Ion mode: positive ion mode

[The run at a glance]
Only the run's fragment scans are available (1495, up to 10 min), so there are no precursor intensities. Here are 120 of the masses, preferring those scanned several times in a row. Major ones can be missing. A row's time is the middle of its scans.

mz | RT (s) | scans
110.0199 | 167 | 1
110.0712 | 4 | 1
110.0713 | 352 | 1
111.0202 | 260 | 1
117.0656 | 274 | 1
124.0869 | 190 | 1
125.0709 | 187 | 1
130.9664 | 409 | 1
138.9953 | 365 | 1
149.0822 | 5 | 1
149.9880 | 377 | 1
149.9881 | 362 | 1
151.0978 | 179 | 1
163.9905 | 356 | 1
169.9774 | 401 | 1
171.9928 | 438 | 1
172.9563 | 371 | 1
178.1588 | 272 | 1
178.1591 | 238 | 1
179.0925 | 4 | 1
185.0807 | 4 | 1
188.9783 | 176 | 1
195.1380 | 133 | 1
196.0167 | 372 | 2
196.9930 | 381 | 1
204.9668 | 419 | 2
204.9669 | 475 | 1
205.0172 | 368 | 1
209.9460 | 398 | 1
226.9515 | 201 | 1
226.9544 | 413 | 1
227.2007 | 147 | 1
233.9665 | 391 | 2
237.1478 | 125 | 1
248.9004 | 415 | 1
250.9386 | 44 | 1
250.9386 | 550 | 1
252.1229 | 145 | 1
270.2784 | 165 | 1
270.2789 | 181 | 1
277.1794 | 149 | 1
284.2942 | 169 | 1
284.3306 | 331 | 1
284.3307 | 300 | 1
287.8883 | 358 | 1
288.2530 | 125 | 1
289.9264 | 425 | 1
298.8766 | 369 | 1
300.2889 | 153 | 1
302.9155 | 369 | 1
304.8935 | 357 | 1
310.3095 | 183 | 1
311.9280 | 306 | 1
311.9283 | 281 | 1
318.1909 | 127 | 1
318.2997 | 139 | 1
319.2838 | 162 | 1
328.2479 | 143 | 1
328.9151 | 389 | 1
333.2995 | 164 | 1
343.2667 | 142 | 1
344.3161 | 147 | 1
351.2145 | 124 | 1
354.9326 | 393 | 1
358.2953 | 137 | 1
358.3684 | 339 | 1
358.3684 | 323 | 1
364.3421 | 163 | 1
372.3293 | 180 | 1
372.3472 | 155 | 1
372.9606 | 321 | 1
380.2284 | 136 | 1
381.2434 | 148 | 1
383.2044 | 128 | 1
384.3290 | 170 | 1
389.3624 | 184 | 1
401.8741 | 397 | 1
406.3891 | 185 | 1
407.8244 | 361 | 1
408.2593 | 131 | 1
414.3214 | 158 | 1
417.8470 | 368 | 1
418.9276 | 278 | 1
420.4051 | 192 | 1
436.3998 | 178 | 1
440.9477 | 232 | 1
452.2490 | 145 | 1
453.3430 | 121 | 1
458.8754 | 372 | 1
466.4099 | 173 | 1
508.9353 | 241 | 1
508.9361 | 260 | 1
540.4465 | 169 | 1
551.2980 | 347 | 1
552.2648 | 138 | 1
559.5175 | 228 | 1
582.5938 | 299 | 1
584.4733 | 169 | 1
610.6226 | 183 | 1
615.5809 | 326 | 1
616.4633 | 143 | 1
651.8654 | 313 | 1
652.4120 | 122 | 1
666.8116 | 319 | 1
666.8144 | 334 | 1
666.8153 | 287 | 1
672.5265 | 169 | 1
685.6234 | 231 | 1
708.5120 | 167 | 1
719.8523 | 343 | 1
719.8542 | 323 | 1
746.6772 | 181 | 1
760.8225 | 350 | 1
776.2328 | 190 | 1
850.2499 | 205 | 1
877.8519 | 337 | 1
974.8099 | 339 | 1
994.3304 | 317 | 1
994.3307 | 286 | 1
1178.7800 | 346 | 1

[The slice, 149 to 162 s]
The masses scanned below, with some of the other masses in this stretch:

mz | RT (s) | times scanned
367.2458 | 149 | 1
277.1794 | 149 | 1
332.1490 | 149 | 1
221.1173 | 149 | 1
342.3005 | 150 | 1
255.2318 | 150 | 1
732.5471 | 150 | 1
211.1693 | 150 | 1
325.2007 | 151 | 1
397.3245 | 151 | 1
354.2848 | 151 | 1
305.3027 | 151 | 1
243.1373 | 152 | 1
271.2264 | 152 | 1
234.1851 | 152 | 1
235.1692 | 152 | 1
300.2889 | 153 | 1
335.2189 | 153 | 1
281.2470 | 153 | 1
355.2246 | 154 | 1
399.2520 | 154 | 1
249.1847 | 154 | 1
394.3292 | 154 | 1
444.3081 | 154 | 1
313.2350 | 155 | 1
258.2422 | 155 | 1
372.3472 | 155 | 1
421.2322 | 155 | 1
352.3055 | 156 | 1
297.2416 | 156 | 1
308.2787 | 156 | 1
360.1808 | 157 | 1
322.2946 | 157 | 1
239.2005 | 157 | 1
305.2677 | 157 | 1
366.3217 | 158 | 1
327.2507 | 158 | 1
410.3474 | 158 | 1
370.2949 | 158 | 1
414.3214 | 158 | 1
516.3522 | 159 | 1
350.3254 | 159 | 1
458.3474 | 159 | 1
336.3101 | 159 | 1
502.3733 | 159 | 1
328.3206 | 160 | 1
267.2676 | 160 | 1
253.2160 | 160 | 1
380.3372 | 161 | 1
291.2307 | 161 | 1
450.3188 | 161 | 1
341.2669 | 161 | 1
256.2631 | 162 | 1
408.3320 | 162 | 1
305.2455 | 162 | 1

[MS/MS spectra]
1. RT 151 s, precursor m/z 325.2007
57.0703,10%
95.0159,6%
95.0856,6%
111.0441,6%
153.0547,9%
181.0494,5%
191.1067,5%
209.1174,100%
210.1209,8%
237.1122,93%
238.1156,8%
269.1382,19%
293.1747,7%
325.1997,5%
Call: Ion C18H29O5+, likely [M+H]+ of C18H28O5; structure open.
Fragment ions: 57.0703: C4H9+ | 95.0856: C7H11+ | 111.0441: C6H7O2+ | 153.0547: C8H9O3+ | 181.0494: C9H9O4+ | 191.1067: C12H15O2+ | 209.1174: C12H17O3+ | 237.1122: C13H17O4+ | 269.1382: C14H21O5+ | 293.1747: C17H25O4+ | 325.1997: C18H29O5+ precursor

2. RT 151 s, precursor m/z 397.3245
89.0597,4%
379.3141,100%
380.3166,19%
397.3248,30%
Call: Precursor loses H2O to 379.3141. Formula candidates: C23H45N2OS+, score 0.17. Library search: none.

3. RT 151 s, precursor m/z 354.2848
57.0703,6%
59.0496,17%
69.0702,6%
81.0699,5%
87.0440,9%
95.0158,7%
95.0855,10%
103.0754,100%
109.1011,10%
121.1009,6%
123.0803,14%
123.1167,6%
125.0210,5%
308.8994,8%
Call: Ion C17H40NO6+, likely [M+NH4]+ of C17H36O6; structure open. A better scan would help confirm this.
Ranked candidates for C17H36O6 [M+NH4]+: CCCCCCOCCOCCOCCOCCOCCOC: 0.11 | something else: 0.89
Fragment ions: 57.0703: C4H9+ | 59.0496: C3H7O+ | 69.0702: C5H9+ | 81.0699: C6H9+ | 87.0440: C4H7O2+ | 95.0855: C7H11+ | 103.0754: C5H11O2+ | 109.1011: C8H13+ | 121.1009: C9H13+ | 123.0803: C8H11O+ | 123.1167: C9H15+

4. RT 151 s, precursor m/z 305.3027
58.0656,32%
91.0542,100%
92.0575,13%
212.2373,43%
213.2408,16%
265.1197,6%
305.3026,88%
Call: Likely Benzododecinium, CCCCCCCCCCCC[N+](C)(C)Cc1ccccc1 or a close isomer (C21H38N, [M]+). What was isolated is the M+1 isotope of that ion.

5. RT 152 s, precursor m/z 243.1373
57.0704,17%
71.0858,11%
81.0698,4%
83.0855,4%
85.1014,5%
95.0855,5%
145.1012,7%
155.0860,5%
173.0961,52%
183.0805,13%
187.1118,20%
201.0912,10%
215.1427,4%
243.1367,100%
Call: Composition C16H19O2+; not identified further.
Fragment ions: 57.0704: C4H9+ | 71.0858: C5H11+ | 81.0698: C6H9+ | 83.0855: C6H11+ | 85.1014: C6H13+ | 95.0855: C7H11+ | 145.1012: C11H13+ | 155.0860: C12H11+ | 173.0961: C12H13O+ | 183.0805: C13H11O+ | 187.1118: C13H15O+ | 201.0912: C13H13O2+ | 215.1427: C15H19O+ | 243.1367: C16H19O2+ precursor

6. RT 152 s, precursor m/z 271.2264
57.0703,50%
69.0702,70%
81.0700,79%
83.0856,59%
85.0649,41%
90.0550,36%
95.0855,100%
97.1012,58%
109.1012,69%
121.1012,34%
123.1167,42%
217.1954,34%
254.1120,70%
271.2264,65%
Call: Ion C16H31O3+, likely [M+H]+ of C16H30O3; structure open. Class: Fatty Acyls.
Fragment ions: 57.0703: C4H9+ | 69.0702: C5H9+ | 81.0700: C6H9+ | 83.0856: C6H11+ | 85.0649: C5H9O+ | 95.0855: C7H11+ | 97.1012: C7H13+ | 109.1012: C8H13+ | 121.1012: C9H13+ | 123.1167: C9H15+ | 217.1954: C16H25+ | 271.2264: C16H31O3+ precursor

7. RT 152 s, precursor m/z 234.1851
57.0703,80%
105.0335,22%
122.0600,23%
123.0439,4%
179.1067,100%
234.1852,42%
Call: Ion C15H24NO+, likely [M+H]+ of C15H23NO; structure open.
Ranked candidates for C15H23NO [M+H]+: N-octylbenzamide, CCCCCCCCNC(=O)c1ccccc1: 0.12 | N,N-dibutylbenzamide, CCCCN(CCCC)C(=O)c1ccccc1: 0.10 | something else: 0.78
Fragment ions: 57.0703: C4H9+ | 105.0335: C7H5O+ | 122.0600: C7H8NO+ | 234.1852: C15H24NO+ precursor

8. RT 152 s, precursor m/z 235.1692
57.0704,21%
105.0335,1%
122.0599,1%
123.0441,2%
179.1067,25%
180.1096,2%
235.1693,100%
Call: Tentatively 3,5-Ditert-butyl-4-hydroxybenzaldehyde, CC(C)(C)c1cc(C=O)cc(C(C)(C)C)c1O or a related isomer (C15H22O2, [M+H]+).
Ranked candidates for C15H22O2 [M+H]+: 3,5-Ditert-butyl-4-hydroxybenzaldehyde, CC(C)(C)c1cc(C=O)cc(C(C)(C)C)c1O: 0.44 | 3,5-Di-tert-butylsalicylaldehyde, CC(C)(C)c1cc(C=O)c(O)c(C(C)(C)C)c1: 0.06 | something else: 0.50
Fragment ions: 57.0704: C4H9+ | 123.0441: C7H7O2+ | 179.1067: C11H15O2+ | 235.1693: C15H23O2+ precursor

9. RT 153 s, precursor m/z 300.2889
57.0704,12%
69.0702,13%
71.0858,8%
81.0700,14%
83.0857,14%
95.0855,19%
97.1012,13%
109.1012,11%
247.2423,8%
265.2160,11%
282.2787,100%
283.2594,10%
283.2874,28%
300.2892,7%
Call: Composition C18H38NO2+; not identified further.
Fragment ions: 57.0704: C4H9+ | 69.0702: C5H9+ | 71.0858: C5H11+ | 81.0700: C6H9+ | 83.0857: C6H11+ | 95.0855: C7H11+ | 97.1012: C7H13+ | 109.1012: C8H13+ | 247.2423: C18H31+ | 282.2787: C18H36NO+ | 300.2892: C18H38NO2+ precursor

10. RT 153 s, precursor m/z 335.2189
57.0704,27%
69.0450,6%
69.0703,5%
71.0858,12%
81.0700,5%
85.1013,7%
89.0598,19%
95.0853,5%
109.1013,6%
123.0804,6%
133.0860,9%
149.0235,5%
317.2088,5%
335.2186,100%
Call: Precursor loses H2O to 317.2088. Formula candidates: C15H31N2O6+, score 0.76; C18H32NaO4+, score 0.11. The first would be C15H30N2O6 as [M+H]+. Under C15H31N2O6+: fragment formulas: 317.2088 C15H29N2O5+, 149.0235 C8H5O3+, 133.0860 C6H13O3+, 123.0804 C8H11O+, 109.1013 C8H13+, 95.0853 C7H11+, 89.0598 C4H9O2+, 85.1013 C6H13+, 81.0700 C6H9+, 71.0858 C5H11+, 69.0703 C5H9+, 69.0450 C3H5N2+, 57.0704 C4H9+. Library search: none.

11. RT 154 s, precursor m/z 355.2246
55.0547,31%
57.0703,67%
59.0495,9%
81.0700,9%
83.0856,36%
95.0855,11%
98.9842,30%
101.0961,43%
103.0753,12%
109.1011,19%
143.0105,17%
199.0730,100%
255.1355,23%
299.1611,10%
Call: Ion C16H36O6P+, likely [M+H]+ of C16H35O6P; structure open.
Ranked candidates for C16H35O6P [M+H]+: CCCCOCCOP(=O)(OCCCC)OCCOCCCC (in silico): 0.21 | something else: 0.79
Fragment ions: 55.0547: C4H7+ | 57.0703: C4H9+ | 59.0495: C3H7O+ | 81.0700: C6H9+ | 83.0856: C6H11+ | 95.0855: C7H11+ | 98.9842: H4O4P+ | 101.0961: C6H13O+ | 103.0753: C5H11O2+ | 109.1011: C8H13+ | 143.0105: C2H8O5P+ | 199.0730: C6H16O5P+ | 255.1355: C10H24O5P+ | 299.1611: C12H28O6P+

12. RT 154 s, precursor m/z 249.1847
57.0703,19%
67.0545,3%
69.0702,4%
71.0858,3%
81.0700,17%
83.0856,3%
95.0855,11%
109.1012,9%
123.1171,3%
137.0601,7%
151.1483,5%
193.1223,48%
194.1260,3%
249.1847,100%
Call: Ion C16H25O2+, likely [M+H]+ of C16H24O2; structure open.
Ranked candidates for C16H24O2 [M+H]+: 3',5'-Bis(tert-butyl)-4'-hydroxyacetophenone, CC(=O)c1cc(C(C)(C)C)c(O)c(C(C)(C)C)c1: 0.21 | 1-(3,5-ditert-butyl-2-hydroxyphenyl)ethanone, CC(=O)c1cc(C(C)(C)C)cc(C(C)(C)C)c1O: 0.05 | something else: 0.74
Fragment ions: 57.0703: C4H9+ | 67.0545: C5H7+ | 69.0702: C5H9+ | 71.0858: C5H11+ | 81.0700: C6H9+ | 83.0856: C6H11+ | 95.0855: C7H11+ | 109.1012: C8H13+ | 123.1171: C9H15+ | 137.0601: C8H9O2+ | 151.1483: C11H19+ | 193.1223: C12H17O2+ | 249.1847: C16H25O2+ precursor

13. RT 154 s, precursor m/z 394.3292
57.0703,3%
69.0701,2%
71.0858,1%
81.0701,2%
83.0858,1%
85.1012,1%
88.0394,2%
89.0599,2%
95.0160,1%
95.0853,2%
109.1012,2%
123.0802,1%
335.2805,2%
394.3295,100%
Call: Composition C22H45NNaO3+; not identified further. Another ion of the same compound would help confirm this.
Fragment ions: 57.0703: C4H9+ | 69.0701: C5H9+ | 71.0858: C5H11+ | 81.0701: C6H9+ | 83.0858: C6H11+ | 85.1012: C6H13+ | 88.0394: C3H6NO2+ | 95.0853: C7H11+ | 109.1012: C8H13+ | 123.0802: C8H11O+ | 394.3295: C22H45NNaO3+ precursor

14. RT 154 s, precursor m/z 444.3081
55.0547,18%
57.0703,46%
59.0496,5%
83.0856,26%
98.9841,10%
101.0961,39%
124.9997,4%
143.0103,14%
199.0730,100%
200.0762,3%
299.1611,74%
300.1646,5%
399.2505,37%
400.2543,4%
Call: Ion C20H47NO7P+, likely [M+NH4]+ of C20H43O7P; structure open.
Fragment ions: 55.0547: C4H7+ | 57.0703: C4H9+ | 59.0496: C3H7O+ | 83.0856: C6H11+ | 98.9841: H4O4P+ | 101.0961: C6H13O+ | 124.9997: C2H6O4P+ | 143.0103: C2H8O5P+ | 199.0730: C6H16O5P+ | 299.1611: C12H28O6P+ | 399.2505: C18H40O7P+

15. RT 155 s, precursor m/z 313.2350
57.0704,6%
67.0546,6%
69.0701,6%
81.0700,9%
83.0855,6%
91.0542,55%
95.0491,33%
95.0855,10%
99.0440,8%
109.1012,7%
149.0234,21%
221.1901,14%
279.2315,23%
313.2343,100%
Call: Tentative composition C16H34NaO4+.
Fragment ions: 57.0704: C4H9+ | 67.0546: C5H7+ | 69.0701: C5H9+ | 81.0700: C6H9+ | 83.0855: C6H11+ | 91.0542: C7H7+ | 95.0491: C6H7O+ | 95.0855: C7H11+ | 99.0440: C5H7O2+ | 109.1012: C8H13+ | 221.1901: C15H25O+ | 313.2343: C16H34NaO4+ precursor

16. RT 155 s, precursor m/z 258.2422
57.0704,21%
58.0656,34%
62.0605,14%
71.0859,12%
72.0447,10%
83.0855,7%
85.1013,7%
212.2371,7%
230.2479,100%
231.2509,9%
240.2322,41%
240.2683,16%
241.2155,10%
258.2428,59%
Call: Ion C15H32NO2+, likely [M+H]+ of C15H31NO2; structure open.
Ranked candidates for C15H31NO2 [M+H]+: CCCCCCCCCCCCN(C=O)CCO (in silico): 0.20 | something else: 0.80
Fragment ions: 57.0704: C4H9+ | 58.0656: C3H8N+ | 62.0605: C2H8NO+ | 71.0859: C5H11+ | 72.0447: C3H6NO+ | 83.0855: C6H11+ | 85.1013: C6H13+ | 212.2371: C14H30N+ | 230.2479: C14H32NO+ | 240.2322: C15H30NO+ | 241.2155: C15H29O2+ | 258.2428: C15H32NO2+ precursor

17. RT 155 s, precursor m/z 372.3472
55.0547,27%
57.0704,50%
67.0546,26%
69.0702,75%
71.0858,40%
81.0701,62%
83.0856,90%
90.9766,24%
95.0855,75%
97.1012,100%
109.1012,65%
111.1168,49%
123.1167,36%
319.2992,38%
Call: Composition C22H46NO3+; not identified further.
Fragment ions: 55.0547: C4H7+ | 57.0704: C4H9+ | 67.0546: C5H7+ | 69.0702: C5H9+ | 71.0858: C5H11+ | 81.0701: C6H9+ | 83.0856: C6H11+ | 95.0855: C7H11+ | 97.1012: C7H13+ | 109.1012: C8H13+ | 111.1168: C8H15+ | 123.1167: C9H15+ | 319.2992: C22H39O+

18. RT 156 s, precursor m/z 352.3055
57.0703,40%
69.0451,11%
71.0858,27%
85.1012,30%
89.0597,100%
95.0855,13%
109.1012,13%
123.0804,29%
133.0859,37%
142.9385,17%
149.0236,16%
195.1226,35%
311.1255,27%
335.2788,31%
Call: Tentatively 2-[2-[2-(2-decoxyethoxy)ethoxy]ethoxy]ethanol, CCCCCCCCCCOCCOCCOCCOCCO or a related isomer (C18H38O5, [M+NH4]+).
Ranked candidates for C18H38O5 [M+NH4]+: 2-[2-[2-(2-decoxyethoxy)ethoxy]ethoxy]ethanol, CCCCCCCCCCOCCOCCOCCOCCO: 0.33 | 2-[2-[2-[2-(8-methylnonoxy)ethoxy]ethoxy]ethoxy]ethanol, CC(C)CCCCCCCOCCOCCOCCOCCO: 0.04 | something else: 0.63
Fragment ions: 57.0703: C4H9+ | 71.0858: C5H11+ | 85.1012: C6H13+ | 95.0855: C7H11+ | 109.1012: C8H13+ | 123.0804: C8H11O+ | 195.1226: C8H19O5+ | 335.2788: C18H39O5+

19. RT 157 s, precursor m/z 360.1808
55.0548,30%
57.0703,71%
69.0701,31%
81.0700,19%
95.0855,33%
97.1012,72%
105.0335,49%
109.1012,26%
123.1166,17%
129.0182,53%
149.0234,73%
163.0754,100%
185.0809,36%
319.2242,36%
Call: Ion C20H26NO5+, likely [M+NH4]+ of C20H22O5; structure open. A better scan would help confirm this.
Ranked candidates for C20H22O5 [M+NH4]+: Di(propylene glycol) dibenzoate, CC(COCC(C)OC(=O)c1ccccc1)OC(=O)c1ccccc1: 0.27 | 2-(2-benzoyloxypropoxy)propyl benzoate, CC(COC(=O)c1ccccc1)OCC(C)OC(=O)c1ccccc1: 0.11 | 3-(3-benzoyloxypropoxy)propyl benzoate, O=C(OCCCOCCCOC(=O)c1ccccc1)c1ccccc1: 0.07 | 2-(1-benzoyloxypropan-2-yloxy)propyl benzoate, CC(COC(=O)c1ccccc1)OC(C)COC(=O)c1ccccc1: 0.06 | something else: 0.49
Fragment ions: 55.0548: C4H7+ | 57.0703: C4H9+ | 69.0701: C5H9+ | 81.0700: C6H9+ | 95.0855: C7H11+ | 97.1012: C7H13+ | 105.0335: C7H5O+ | 109.1012: C8H13+ | 123.1166: C9H15+ | 129.0182: C5H5O4+ | 149.0234: C8H5O3+ | 163.0754: C10H11O2+ | 185.0809: C9H13O4+

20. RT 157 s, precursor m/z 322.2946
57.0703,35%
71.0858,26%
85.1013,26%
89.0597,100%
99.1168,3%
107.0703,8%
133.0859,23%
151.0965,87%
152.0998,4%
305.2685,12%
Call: Ion C17H40NO4+, likely [M+NH4]+ of C17H36O4; structure open. Class: Organooxygen compounds.
Ranked candidates for C17H36O4 [M+NH4]+: 2-[2-(2-undecoxyethoxy)ethoxy]ethanol, CCCCCCCCCCCOCCOCCOCCO: 0.56 | something else: 0.44
Fragment ions: 57.0703: C4H9+ | 71.0858: C5H11+ | 85.1013: C6H13+ | 107.0703: C4H11O3+ | 151.0965: C6H15O4+ | 305.2685: C17H37O4+

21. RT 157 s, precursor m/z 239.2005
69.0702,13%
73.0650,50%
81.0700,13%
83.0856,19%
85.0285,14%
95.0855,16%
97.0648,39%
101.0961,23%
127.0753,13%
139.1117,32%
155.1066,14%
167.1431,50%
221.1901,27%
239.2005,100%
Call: Composition C15H27O2+; not identified further.
Fragment ions: 69.0702: C5H9+ | 73.0650: C4H9O+ | 81.0700: C6H9+ | 83.0856: C6H11+ | 85.0285: C4H5O2+ | 95.0855: C7H11+ | 97.0648: C6H9O+ | 101.0961: C6H13O+ | 127.0753: C7H11O2+ | 139.1117: C9H15O+ | 155.1066: C9H15O2+ | 167.1431: C11H19O+ | 221.1901: C15H25O+ | 239.2005: C15H27O2+ precursor

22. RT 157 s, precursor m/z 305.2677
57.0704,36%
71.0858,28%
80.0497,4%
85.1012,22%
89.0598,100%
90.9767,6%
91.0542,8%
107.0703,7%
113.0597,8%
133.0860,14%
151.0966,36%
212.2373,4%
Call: Elutes with scan 20, and together they fit one molecule, C17H36O4, as [M+NH4]+ there and [M+H]+ here. Tentatively 2-[2-(2-undecoxyethoxy)ethoxy]ethanol, CCCCCCCCCCCOCCOCCOCCO or a related isomer (C17H36O4, [M+H]+).
Fragment ions: 57.0704: C4H9+ | 71.0858: C5H11+ | 85.1012: C6H13+ | 91.0542: C7H7+ | 107.0703: C4H11O3+ | 113.0597: C6H9O2+ | 151.0966: C6H15O4+

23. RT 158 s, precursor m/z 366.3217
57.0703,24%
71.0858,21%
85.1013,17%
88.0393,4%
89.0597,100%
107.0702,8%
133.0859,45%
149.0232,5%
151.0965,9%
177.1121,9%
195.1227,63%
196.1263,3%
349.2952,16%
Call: Tentatively 2-[2-[2-(2-undecoxyethoxy)ethoxy]ethoxy]ethanol, CCCCCCCCCCCOCCOCCOCCOCCO or a related isomer (C19H40O5, [M+NH4]+). Class: Organooxygen compounds.
Ranked candidates for C19H40O5 [M+NH4]+: 2-[2-[2-(2-undecoxyethoxy)ethoxy]ethoxy]ethanol, CCCCCCCCCCCOCCOCCOCCOCCO: 0.31 | 2-[2-[2-[2-(9-methyldecoxy)ethoxy]ethoxy]ethoxy]ethanol, CC(C)CCCCCCCCOCCOCCOCCOCCO: 0.04 | something else: 0.65
Fragment ions: 57.0703: C4H9+ | 71.0858: C5H11+ | 85.1013: C6H13+ | 107.0702: C4H11O3+ | 151.0965: C6H15O4+ | 195.1227: C8H19O5+ | 349.2952: C19H41O5+

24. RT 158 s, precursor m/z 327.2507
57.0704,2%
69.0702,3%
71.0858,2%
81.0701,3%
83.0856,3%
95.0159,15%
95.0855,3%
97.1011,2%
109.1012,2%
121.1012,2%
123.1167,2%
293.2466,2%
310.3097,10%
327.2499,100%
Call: Appears at about the same time as scan 22, and together they fit one molecule, C17H36O4, as [M+H]+ there and [M+Na]+ here. The ion is then C17H36NaO4+.

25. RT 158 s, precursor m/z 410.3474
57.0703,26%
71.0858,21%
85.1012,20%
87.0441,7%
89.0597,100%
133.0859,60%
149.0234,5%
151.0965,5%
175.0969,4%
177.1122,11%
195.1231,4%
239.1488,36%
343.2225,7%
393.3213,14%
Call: Tentatively 2-[2-[2-[2-(2-undecoxyethoxy)ethoxy]ethoxy]ethoxy]ethanol, CCCCCCCCCCCOCCOCCOCCOCCOCCO or a related isomer (C21H44O6, [M+NH4]+).
Ranked candidates for C21H44O6 [M+NH4]+: 2-[2-[2-[2-(2-undecoxyethoxy)ethoxy]ethoxy]ethoxy]ethanol, CCCCCCCCCCCOCCOCCOCCOCCOCCO: 0.34 | CC(C)CCCCCCCCOCCOCCOCCOCCOCCO: 0.06 | CCCCCCCC(C)CCOCCOCCOCCOCCOCCO: 0.05 | CCC(C)CCCCCCCOCCOCCOCCOCCOCCO: 0.05 | something else: 0.50
Fragment ions: 57.0703: C4H9+ | 71.0858: C5H11+ | 85.1012: C6H13+ | 87.0441: C4H7O2+ | 151.0965: C6H15O4+ | 175.0969: C8H15O4+ | 195.1231: C8H19O5+ | 239.1488: C10H23O6+ | 393.3213: C21H45O6+

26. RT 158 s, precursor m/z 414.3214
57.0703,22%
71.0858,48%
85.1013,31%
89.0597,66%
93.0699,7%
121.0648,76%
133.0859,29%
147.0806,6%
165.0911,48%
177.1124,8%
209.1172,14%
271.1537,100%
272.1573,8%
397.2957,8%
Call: Tentatively nonoxynol 4, CCCCCCCCCc1ccc(OCCOCCOCCOCCO)cc1 or a related isomer (C23H40O5, [M+NH4]+).
Fragment ions: 57.0703: C4H9+ | 71.0858: C5H11+ | 85.1013: C6H13+ | 93.0699: C7H9+ | 121.0648: C8H9O+ | 147.0806: C10H11O+ | 165.0911: C10H13O2+ | 209.1172: C12H17O3+ | 271.1537: C14H23O5+ | 397.2957: C23H41O5+

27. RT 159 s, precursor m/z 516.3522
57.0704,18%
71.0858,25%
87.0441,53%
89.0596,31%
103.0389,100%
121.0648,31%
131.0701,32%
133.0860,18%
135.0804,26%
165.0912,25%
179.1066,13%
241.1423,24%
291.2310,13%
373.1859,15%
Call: Tentatively CCCCCCCCCc1ccc(OCCOCCOCCOCCOCCOCC(=O)O)cc1 or a related isomer (C27H46O8, [M+NH4]+).
Ranked candidates for C27H46O8 [M+NH4]+: CCCCCCCCCc1ccc(OCCOCCOCCOCCOCCOCC(=O)O)cc1: 0.35 | CCC(C)CCC(CC)c1ccc(OCCOCCOCCOCCOCCOCC(=O)O)cc1: 0.08 | something else: 0.57
Fragment ions: 57.0704: C4H9+ | 71.0858: C5H11+ | 87.0441: C4H7O2+ | 103.0389: C4H7O3+ | 121.0648: C8H9O+ | 131.0701: C6H11O3+ | 135.0804: C9H11O+ | 165.0912: C10H13O2+ | 179.1066: C11H15O2+ | 241.1423: C13H21O4+ | 291.2310: C19H31O2+ | 373.1859: C18H29O8+

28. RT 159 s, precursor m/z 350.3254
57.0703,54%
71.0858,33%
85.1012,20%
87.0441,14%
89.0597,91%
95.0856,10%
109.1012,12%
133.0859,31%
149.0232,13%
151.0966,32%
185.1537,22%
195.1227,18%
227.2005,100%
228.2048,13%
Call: Tentative composition C19H44NO4+.
Ranked candidates for C19H40O4 [M+NH4]+: 2-[2-(2-tridecoxyethoxy)ethoxy]ethanol, CCCCCCCCCCCCCOCCOCCOCCO: 0.43 | something else: 0.57
Fragment ions: 57.0703: C4H9+ | 71.0858: C5H11+ | 85.1012: C6H13+ | 87.0441: C4H7O2+ | 95.0856: C7H11+ | 109.1012: C8H13+ | 151.0966: C6H15O4+ | 185.1537: C11H21O2+

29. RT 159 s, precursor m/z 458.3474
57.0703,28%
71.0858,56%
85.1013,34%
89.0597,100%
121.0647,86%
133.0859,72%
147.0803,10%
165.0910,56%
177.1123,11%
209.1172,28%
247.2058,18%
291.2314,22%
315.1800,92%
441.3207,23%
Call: Ion C25H48NO6+, likely [M+NH4]+ of C25H44O6; structure open. Class: Benzene and substituted derivatives.
Ranked candidates for C25H44O6 [M+NH4]+: CCCCCCC(C)(C)c1ccc(OCCOCCOCCOCCOCCO)cc1: 0.28 | CCCCCCCCCc1ccc(OCCOCCOCCOCCOCCO)cc1: 0.14 | something else: 0.58
Fragment ions: 57.0703: C4H9+ | 71.0858: C5H11+ | 85.1013: C6H13+ | 121.0647: C8H9O+ | 147.0803: C10H11O+ | 165.0910: C10H13O2+ | 209.1172: C12H17O3+ | 247.2058: C17H27O+ | 315.1800: C16H27O6+ | 441.3207: C25H45O6+

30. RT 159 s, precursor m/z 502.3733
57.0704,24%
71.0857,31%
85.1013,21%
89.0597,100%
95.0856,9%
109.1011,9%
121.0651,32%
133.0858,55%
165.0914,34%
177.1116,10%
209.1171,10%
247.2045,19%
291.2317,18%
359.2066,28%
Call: Ion C27H52NO7+, likely [M+NH4]+ of C27H48O7; structure open.
Ranked candidates for C27H48O7 [M+NH4]+: CCCCCCC(C)(C)c1ccc(OCCOCCOCCOCCOCCOCCO)cc1: 0.21 | CCCCCCCCCc1ccc(OCCOCCOCCOCCOCCOCCO)cc1: 0.14 | something else: 0.65
Fragment ions: 57.0704: C4H9+ | 71.0857: C5H11+ | 85.1013: C6H13+ | 95.0856: C7H11+ | 109.1011: C8H13+ | 121.0651: C8H9O+ | 165.0914: C10H13O2+ | 209.1171: C12H17O3+ | 247.2045: C17H27O+ | 359.2066: C18H31O7+

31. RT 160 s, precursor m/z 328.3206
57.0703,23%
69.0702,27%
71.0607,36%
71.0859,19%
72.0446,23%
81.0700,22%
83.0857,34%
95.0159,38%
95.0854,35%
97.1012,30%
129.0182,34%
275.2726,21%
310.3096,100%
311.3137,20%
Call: Ion C20H42NO2+, likely [M+H]+ of C20H41NO2; structure open.
Fragment ions: 57.0703: C4H9+ | 69.0702: C5H9+ | 71.0859: C5H11+ | 72.0446: C3H6NO+ | 81.0700: C6H9+ | 83.0857: C6H11+ | 95.0854: C7H11+ | 97.1012: C7H13+ | 275.2726: C20H35+ | 310.3096: C20H40NO+

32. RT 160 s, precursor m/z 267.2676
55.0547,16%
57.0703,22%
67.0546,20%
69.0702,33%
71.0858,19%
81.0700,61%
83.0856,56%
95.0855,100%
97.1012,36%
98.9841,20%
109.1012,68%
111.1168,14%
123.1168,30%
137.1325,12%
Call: A weak lead: FOH 18:2, C18H34O, [M+H]+.
Fragment ions: 55.0547: C4H7+ | 57.0703: C4H9+ | 67.0546: C5H7+ | 69.0702: C5H9+ | 71.0858: C5H11+ | 81.0700: C6H9+ | 83.0856: C6H11+ | 95.0855: C7H11+ | 97.1012: C7H13+ | 109.1012: C8H13+ | 111.1168: C8H15+ | 123.1168: C9H15+ | 137.1325: C10H17+

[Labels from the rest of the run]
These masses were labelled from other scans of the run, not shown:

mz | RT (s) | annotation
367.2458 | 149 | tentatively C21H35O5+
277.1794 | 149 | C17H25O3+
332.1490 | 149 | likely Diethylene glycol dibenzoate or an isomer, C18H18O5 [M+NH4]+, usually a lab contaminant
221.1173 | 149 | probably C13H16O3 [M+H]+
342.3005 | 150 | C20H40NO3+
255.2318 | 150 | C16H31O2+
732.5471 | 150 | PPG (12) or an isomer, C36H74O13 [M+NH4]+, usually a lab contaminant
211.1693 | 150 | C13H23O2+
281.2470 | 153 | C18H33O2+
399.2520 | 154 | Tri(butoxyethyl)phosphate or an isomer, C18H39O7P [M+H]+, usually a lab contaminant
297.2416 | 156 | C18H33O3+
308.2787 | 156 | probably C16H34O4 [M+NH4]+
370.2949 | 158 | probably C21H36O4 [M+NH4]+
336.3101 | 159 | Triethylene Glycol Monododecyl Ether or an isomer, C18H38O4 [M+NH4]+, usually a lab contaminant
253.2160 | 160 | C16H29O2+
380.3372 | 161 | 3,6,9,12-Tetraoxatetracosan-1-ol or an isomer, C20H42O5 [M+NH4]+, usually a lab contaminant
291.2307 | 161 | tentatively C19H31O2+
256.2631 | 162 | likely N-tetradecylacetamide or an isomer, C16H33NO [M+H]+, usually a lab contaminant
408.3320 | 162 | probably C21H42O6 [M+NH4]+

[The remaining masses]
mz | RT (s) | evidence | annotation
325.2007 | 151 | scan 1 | probably C18H28O5 [M+H]+
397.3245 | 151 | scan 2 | unknown
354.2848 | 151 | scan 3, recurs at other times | probably C17H36O6 [M+NH4]+ (perhaps background, or a peak's tail)
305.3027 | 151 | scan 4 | perhaps an isotope peak of C21H38N+
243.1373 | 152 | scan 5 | C16H19O2+
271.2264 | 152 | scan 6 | probably C16H30O3 [M+H]+
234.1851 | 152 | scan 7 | probably C15H23NO [M+H]+
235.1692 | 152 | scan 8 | tentatively 3,5-Ditert-butyl-4-hydroxybenzaldehyde or an isomer, C15H22O2 [M+H]+, usually a lab contaminant
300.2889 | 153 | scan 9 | C18H38NO2+
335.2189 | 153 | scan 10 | unknown
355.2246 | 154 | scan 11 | probably C16H35O6P [M+H]+
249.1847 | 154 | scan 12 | probably C16H24O2 [M+H]+
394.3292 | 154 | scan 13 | probably C22H45NNaO3+
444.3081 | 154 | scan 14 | probably C20H43O7P [M+NH4]+
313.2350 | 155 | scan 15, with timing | probably [M+Na]+ of the molecule that gives 308.2787 (C16H34O4)
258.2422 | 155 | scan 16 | probably C15H31NO2 [M+H]+
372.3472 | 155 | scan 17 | C22H46NO3+
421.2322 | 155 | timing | probably [M+Na]+ of the molecule that gives 399.2520 (Tri(butoxyethyl)phosphate or an isomer), usually a lab contaminant
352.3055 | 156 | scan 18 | tentatively 2-[2-[2-(2-decoxyethoxy)ethoxy]ethoxy]ethanol or an isomer, C18H38O5 [M+NH4]+, usually a lab contaminant
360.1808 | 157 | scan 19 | probably C20H22O5 [M+NH4]+
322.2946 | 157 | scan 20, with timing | probably [M+NH4]+ of the molecule that gives 305.2677 (tentatively 2-[2-(2-undecoxyethoxy)ethoxy]ethanol or an isomer), usually a lab contaminant
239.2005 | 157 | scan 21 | C15H27O2+
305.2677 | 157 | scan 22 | tentatively 2-[2-(2-undecoxyethoxy)ethoxy]ethanol or an isomer, C17H36O4 [M+H]+, usually a lab contaminant
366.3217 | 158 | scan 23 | tentatively 2-[2-[2-(2-undecoxyethoxy)ethoxy]ethoxy]ethanol or an isomer, C19H40O5 [M+NH4]+, usually a lab contaminant
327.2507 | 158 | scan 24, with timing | probably [M+Na]+ of the molecule that gives 305.2677 (tentatively 2-[2-(2-undecoxyethoxy)ethoxy]ethanol or an isomer), usually a lab contaminant
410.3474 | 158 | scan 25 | tentatively 2-[2-[2-[2-(2-undecoxyethoxy)ethoxy]ethoxy]ethoxy]ethanol or an isomer, C21H44O6 [M+NH4]+, usually a lab contaminant
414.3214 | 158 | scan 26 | tentatively nonoxynol 4 or an isomer, C23H40O5 [M+NH4]+, usually a lab contaminant
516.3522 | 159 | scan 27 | tentatively CCCCCCCCCc1ccc(OCCOCCOCCOCCOCCOCC(=O)O)cc1 or an isomer, C27H46O8 [M+NH4]+, usually a lab contaminant
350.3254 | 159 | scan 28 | tentatively C19H44NO4+, in a PEG-type series, so probably a contaminant
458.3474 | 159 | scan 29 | probably C25H44O6 [M+NH4]+
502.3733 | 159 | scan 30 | probably C27H48O7 [M+NH4]+
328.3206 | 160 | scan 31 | probably C20H41NO2 [M+H]+
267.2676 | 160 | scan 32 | tentatively FOH 18:2, C18H34O [M+H]+
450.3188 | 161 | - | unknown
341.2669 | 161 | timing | probably [M+Na]+ of the molecule that gives 336.3101 (Triethylene Glycol Monododecyl Ether or an isomer), usually a lab contaminant
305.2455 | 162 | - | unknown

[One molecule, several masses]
- At 154 s, 2 masses probably come from one molecule, Tri(butoxyethyl)phosphate or an isomer (C18H39O7P), usually a lab contaminant: 399.2520 [M+H]+ and 421.2322 [M+Na]+.
- At 156 s, 2 masses probably come from one molecule, C16H34O4: 308.2787 [M+NH4]+ and 313.2350 [M+Na]+.
- At 157 s, 3 masses probably come from one molecule, tentatively 2-[2-(2-undecoxyethoxy)ethoxy]ethanol or an isomer (C17H36O4), usually a lab contaminant: 305.2677 [M+H]+, 327.2507 [M+Na]+ and 322.2946 [M+NH4]+.
- At 159 s, 2 masses probably come from one molecule, Triethylene Glycol Monododecyl Ether or an isomer (C18H38O4), usually a lab contaminant: 336.3101 [M+NH4]+ and 341.2669 [M+Na]+.